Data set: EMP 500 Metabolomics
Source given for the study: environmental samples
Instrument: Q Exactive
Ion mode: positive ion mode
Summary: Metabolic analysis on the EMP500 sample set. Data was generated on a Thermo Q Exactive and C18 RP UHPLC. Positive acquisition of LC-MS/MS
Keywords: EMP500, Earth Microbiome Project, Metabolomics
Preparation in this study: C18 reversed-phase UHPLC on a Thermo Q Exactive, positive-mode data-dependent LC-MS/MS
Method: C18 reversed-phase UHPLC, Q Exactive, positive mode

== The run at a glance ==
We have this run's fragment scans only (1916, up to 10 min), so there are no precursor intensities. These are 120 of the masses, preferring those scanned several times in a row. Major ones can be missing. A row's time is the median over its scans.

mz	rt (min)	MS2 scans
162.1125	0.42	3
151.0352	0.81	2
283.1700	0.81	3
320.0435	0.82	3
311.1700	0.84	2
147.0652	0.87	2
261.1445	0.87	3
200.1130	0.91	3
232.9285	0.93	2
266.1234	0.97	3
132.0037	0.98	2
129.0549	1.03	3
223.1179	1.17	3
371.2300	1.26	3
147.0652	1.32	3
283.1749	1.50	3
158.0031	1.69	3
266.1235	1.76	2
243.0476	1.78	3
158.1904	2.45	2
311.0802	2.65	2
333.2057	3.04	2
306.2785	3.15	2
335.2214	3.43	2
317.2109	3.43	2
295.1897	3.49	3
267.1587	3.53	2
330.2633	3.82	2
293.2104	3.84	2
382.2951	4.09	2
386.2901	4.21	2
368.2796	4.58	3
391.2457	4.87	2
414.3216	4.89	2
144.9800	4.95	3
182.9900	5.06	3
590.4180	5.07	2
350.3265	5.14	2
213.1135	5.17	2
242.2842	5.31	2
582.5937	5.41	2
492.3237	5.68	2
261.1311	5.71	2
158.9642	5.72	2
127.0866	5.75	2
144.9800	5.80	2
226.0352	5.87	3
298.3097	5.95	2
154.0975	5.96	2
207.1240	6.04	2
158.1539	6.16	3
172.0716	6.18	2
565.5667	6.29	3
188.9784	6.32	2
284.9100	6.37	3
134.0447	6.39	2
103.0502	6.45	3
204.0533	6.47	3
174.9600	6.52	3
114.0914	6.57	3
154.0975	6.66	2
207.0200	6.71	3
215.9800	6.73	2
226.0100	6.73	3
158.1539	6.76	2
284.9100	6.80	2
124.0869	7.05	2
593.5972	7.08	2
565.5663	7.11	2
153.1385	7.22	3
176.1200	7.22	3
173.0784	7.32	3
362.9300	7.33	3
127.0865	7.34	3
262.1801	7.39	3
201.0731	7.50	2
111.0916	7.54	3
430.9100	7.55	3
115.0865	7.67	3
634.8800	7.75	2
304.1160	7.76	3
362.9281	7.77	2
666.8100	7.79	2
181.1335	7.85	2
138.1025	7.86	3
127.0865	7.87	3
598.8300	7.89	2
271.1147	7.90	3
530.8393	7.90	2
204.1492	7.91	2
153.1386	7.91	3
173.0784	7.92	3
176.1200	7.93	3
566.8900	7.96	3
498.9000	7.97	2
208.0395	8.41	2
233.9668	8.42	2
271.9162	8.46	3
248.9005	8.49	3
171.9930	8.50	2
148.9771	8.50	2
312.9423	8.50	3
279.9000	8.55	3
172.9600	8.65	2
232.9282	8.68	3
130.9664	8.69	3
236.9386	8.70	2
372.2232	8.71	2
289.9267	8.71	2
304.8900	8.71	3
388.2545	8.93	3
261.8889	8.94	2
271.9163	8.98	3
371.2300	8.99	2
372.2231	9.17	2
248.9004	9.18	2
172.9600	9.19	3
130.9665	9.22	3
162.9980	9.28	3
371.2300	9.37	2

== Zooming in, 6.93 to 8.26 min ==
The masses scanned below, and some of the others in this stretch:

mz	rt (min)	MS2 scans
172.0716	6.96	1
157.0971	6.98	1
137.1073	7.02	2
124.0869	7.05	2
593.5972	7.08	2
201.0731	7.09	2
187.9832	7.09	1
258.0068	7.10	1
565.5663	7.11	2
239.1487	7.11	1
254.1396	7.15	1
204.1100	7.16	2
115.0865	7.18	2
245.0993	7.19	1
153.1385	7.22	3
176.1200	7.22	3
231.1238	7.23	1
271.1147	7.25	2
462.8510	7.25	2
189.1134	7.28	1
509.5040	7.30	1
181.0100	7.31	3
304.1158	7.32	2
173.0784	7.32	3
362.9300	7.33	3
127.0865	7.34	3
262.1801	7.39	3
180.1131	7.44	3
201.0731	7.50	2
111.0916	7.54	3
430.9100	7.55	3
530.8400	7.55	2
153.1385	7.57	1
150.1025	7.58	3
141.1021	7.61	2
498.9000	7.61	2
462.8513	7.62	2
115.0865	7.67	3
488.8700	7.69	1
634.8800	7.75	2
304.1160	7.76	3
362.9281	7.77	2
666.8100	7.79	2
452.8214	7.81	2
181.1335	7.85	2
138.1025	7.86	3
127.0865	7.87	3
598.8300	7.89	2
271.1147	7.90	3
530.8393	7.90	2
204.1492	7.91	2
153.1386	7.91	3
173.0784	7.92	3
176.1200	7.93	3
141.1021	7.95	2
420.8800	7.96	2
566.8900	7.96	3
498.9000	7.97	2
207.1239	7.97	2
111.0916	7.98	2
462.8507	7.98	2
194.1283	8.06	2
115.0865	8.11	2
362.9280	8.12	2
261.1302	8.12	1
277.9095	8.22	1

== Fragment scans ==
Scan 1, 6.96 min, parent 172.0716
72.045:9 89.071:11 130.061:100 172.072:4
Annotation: Likely formula C6H9N3O3 ([M+H]+, ion C6H10N3O3+).
Chance of each structure for C6H9N3O3 [M+H]+: CC(=O)NC1CNC(=O)NC1=O (in silico): 0.09; N-(4-methyl-2,5-dioxoimidazolidin-4-yl)acetamide, CC(=O)NC1(C)NC(=O)NC1=O: 0.08; N-[(2,5-dioxoimidazolidin-4-yl)methyl]acetamide, CC(=O)NCC1NC(=O)NC1=O: 0.07; N-(3-methyl-2,5-dioxoimidazolidin-4-yl)acetamide, CC(=O)NC1C(=O)NC(=O)N1C: 0.05; none of these: 0.71

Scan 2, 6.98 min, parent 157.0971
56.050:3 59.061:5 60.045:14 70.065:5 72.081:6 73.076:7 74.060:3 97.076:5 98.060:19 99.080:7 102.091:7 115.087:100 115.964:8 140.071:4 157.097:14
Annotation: Likely formula C7H12N2O2 ([M+H]+, ion C7H13N2O2+).

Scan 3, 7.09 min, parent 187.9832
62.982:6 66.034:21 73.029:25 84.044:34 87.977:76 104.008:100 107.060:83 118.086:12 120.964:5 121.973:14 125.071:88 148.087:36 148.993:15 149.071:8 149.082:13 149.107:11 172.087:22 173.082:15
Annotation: Likely inorganic or metal-containing ion. A better scan would help confirm this.

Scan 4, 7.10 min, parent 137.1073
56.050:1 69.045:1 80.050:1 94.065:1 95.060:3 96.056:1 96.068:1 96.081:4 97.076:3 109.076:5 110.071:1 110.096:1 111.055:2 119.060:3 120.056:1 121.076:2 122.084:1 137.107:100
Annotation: The ion is C8H13N2+.

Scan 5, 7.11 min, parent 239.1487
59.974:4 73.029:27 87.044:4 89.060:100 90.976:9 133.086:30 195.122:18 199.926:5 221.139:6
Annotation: [M+H]+ of C10H22O6, probably pentaethylene glycol, OCCOCCOCCOCCOCCO. Class: Organooxygen compounds.
Chance of each structure for C10H22O6 [M+H]+: pentaethylene glycol, OCCOCCOCCOCCOCCO: 0.87; none of these: 0.13

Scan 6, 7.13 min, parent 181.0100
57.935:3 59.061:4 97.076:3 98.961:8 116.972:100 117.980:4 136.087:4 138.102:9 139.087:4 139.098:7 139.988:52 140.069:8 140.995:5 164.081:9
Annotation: Likely inorganic or metal-containing ion. A better scan would help confirm this.

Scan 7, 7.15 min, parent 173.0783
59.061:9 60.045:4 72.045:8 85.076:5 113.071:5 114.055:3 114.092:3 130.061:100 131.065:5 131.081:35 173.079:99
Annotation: Small ions: 131.081 C5H11N2O2+, 113.071 C5H9N2O+. No formula scored well. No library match.

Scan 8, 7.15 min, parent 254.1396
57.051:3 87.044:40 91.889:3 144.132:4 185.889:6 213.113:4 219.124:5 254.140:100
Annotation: Small ions: 87.044 C4H7O2+. Formula candidates: C13H20NO4+, score 0.13. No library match.

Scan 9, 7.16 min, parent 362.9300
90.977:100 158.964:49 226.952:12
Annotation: Likely salt cluster ion.

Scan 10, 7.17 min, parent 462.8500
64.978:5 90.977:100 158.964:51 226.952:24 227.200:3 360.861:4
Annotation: Probably not a sample metabolite as such: salt cluster ion, C4H8O10Cl2Na6K+.

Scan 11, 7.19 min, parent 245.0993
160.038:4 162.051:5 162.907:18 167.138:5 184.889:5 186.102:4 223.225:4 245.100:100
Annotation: The ion is C9H18NaO6+. This ion alone may not settle the call.

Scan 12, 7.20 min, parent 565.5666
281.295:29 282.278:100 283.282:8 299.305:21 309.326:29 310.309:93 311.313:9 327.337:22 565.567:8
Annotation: [M+H]+ of C36H72N2O2; probably N-[2-(hexadecanoylamino)ethyl]octadecanamide, CCCCCCCCCCCCCCCCCC(=O)NCCNC(=O)CCCCCCCCCCCCCCC or a near isomer. Class: Fatty Acyls.

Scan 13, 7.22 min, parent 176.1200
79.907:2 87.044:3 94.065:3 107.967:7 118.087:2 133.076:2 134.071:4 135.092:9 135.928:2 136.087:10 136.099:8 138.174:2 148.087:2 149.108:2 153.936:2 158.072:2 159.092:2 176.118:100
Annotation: The ion is C10H14N3+.

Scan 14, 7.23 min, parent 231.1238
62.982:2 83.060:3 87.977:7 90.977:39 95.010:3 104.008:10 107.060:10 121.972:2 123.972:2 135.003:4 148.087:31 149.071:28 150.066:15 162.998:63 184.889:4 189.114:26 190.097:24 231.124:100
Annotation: Losses from the precursor: C2H2O to 189.114. The ion is C12H15N4O+. A better scan would help confirm this.

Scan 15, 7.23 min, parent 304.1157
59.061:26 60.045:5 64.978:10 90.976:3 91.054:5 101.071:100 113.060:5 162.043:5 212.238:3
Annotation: Best ion formula, uncertain: C14H19NNaO5+. The call may need more than this one scan. Some main peaks are unassigned, so the spectrum may be mixed.

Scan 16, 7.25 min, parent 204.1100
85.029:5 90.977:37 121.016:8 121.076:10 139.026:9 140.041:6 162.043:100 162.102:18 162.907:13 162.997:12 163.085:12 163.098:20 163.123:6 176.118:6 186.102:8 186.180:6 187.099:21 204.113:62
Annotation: Small ions: 162.102 C9H12N3+, 121.076 C7H9N2+. No formula scored well. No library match.

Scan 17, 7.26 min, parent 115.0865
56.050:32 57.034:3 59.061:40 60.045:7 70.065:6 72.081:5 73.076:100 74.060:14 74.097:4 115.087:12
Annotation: Losses from the precursor: C2H2O to 73.076. Likely formula C5H10N2O ([M+H]+, ion C5H11N2O+).
Chance of each structure for C5H10N2O [M+H]+: N-(1-aminopropylidene)acetamide, CCC(N)=NC(C)=O: 0.10; N-ethanimidoyl-N-methylacetamide, CC(=N)N(C)C(C)=O: 0.05; none of these: 0.85

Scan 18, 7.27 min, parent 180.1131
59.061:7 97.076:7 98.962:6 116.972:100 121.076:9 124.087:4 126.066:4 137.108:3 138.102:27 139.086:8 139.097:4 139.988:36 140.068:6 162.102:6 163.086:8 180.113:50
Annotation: Losses from the precursor: C2H2O to 138.102. Likely formula C9H13N3O ([M+H]+, ion C9H14N3O+). Some main peaks are unassigned, so the spectrum may be mixed.

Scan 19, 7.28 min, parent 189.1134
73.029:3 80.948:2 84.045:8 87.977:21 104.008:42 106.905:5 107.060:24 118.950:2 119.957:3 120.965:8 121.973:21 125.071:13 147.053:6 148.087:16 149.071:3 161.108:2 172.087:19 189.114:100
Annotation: Losses from the precursor: NH3 to 172.087. Best ion formula, uncertain: C10H13N4+.

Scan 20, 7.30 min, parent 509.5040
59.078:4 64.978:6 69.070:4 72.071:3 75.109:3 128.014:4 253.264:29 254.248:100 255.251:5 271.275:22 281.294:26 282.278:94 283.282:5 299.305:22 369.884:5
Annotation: Likely formula C32H64N2O2 ([M+H]+, ion C32H65N2O2+). Class: Fatty Acyls.
Chance of each structure for C32H64N2O2 [M+H]+: N-[2-(tetradecanoylamino)ethyl]hexadecanamide, CCCCCCCCCCCCCCCC(=O)NCCNC(=O)CCCCCCCCCCCCC: 0.50; none of these: 0.50

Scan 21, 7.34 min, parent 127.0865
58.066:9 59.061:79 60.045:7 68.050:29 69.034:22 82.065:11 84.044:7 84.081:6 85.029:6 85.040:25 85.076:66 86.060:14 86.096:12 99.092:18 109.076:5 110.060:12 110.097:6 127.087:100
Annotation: The ion is C6H11N2O+.

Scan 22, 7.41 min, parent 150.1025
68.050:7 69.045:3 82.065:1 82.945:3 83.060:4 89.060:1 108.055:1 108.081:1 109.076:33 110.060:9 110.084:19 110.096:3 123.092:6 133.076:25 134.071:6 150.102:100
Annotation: The ion is C8H12N3+.

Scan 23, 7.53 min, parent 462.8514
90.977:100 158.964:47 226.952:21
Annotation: Probably not a sample metabolite as such: salt cluster ion, C4H8O10Cl2Na6K+.

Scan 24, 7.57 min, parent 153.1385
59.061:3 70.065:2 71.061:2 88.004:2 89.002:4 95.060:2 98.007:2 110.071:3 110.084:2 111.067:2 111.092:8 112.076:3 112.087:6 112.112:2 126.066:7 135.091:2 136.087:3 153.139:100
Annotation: Losses from the precursor: C3H6 to 111.092. Best ion formula, uncertain: C9H17N2+.

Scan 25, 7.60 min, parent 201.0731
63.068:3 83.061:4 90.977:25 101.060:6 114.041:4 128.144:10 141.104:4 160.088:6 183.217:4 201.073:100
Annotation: Best ion formula, uncertain: C7H14NaO5+. A better scan would help confirm this.

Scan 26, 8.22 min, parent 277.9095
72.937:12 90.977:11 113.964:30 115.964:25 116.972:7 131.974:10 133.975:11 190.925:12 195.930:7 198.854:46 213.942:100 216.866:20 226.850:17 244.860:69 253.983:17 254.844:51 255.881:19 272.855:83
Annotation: Likely inorganic or metal-containing ion.

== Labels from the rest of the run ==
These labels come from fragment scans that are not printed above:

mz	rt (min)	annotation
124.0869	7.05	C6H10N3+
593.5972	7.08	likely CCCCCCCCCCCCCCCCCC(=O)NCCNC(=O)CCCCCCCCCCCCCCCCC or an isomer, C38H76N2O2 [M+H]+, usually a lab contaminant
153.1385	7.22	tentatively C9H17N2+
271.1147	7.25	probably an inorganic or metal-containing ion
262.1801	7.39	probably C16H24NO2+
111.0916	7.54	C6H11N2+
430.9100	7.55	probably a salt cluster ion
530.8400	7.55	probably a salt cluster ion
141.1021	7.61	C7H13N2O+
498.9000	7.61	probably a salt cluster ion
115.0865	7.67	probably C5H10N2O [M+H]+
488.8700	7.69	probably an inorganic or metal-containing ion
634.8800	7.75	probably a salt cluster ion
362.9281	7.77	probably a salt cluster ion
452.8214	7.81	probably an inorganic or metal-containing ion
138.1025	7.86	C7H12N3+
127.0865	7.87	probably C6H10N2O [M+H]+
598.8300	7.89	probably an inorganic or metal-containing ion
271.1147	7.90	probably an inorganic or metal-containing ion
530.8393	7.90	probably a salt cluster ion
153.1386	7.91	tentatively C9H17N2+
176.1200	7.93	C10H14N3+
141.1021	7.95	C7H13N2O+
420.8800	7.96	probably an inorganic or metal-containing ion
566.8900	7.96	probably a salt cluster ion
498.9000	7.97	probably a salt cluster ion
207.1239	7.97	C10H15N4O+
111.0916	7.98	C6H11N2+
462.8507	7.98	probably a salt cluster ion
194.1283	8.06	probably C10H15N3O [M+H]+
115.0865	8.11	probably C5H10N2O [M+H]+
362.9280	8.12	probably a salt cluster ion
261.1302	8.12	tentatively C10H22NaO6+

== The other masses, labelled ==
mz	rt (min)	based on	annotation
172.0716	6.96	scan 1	probably C6H9N3O3 [M+H]+
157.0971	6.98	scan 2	probably C7H12N2O2 [M+H]+
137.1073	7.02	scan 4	C8H13N2+
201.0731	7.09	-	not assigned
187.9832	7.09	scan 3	probably an inorganic or metal-containing ion
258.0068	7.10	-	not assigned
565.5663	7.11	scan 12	likely N-[2-(hexadecanoylamino)ethyl]octadecanamide or an isomer, C36H72N2O2 [M+H]+, usually a lab contaminant
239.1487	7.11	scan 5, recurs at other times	likely pentaethylene glycol, C10H22O6 [M+H]+, usually a lab contaminant (perhaps background, or a peak's tail)
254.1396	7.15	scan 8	not assigned
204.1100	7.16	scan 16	not assigned
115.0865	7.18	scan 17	probably C5H10N2O [M+H]+
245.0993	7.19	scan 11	probably C9H18NaO6+
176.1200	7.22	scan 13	C10H14N3+
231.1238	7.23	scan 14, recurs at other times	probably C12H15N4O+ (perhaps background, or a peak's tail)
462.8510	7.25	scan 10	probably a salt cluster ion
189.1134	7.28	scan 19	tentatively C10H13N4+
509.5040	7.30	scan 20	probably C32H64N2O2 [M+H]+
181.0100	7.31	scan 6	probably an inorganic or metal-containing ion
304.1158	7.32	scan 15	tentatively C14H19NNaO5+ (the spectrum may be mixed)
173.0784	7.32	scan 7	not assigned
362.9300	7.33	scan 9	probably a salt cluster ion
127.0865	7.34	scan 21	C6H11N2O+
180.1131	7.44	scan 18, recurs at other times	probably C9H13N3O [M+H]+ (the spectrum may be mixed) (perhaps background, or a peak's tail)
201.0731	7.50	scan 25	tentatively C7H14NaO5+
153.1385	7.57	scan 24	tentatively C9H17N2+
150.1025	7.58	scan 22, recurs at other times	C8H12N3+ (perhaps background, or a peak's tail)
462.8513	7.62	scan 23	probably a salt cluster ion
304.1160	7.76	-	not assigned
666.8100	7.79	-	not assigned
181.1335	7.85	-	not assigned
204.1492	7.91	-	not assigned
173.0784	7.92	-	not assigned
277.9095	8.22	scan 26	probably an inorganic or metal-containing ion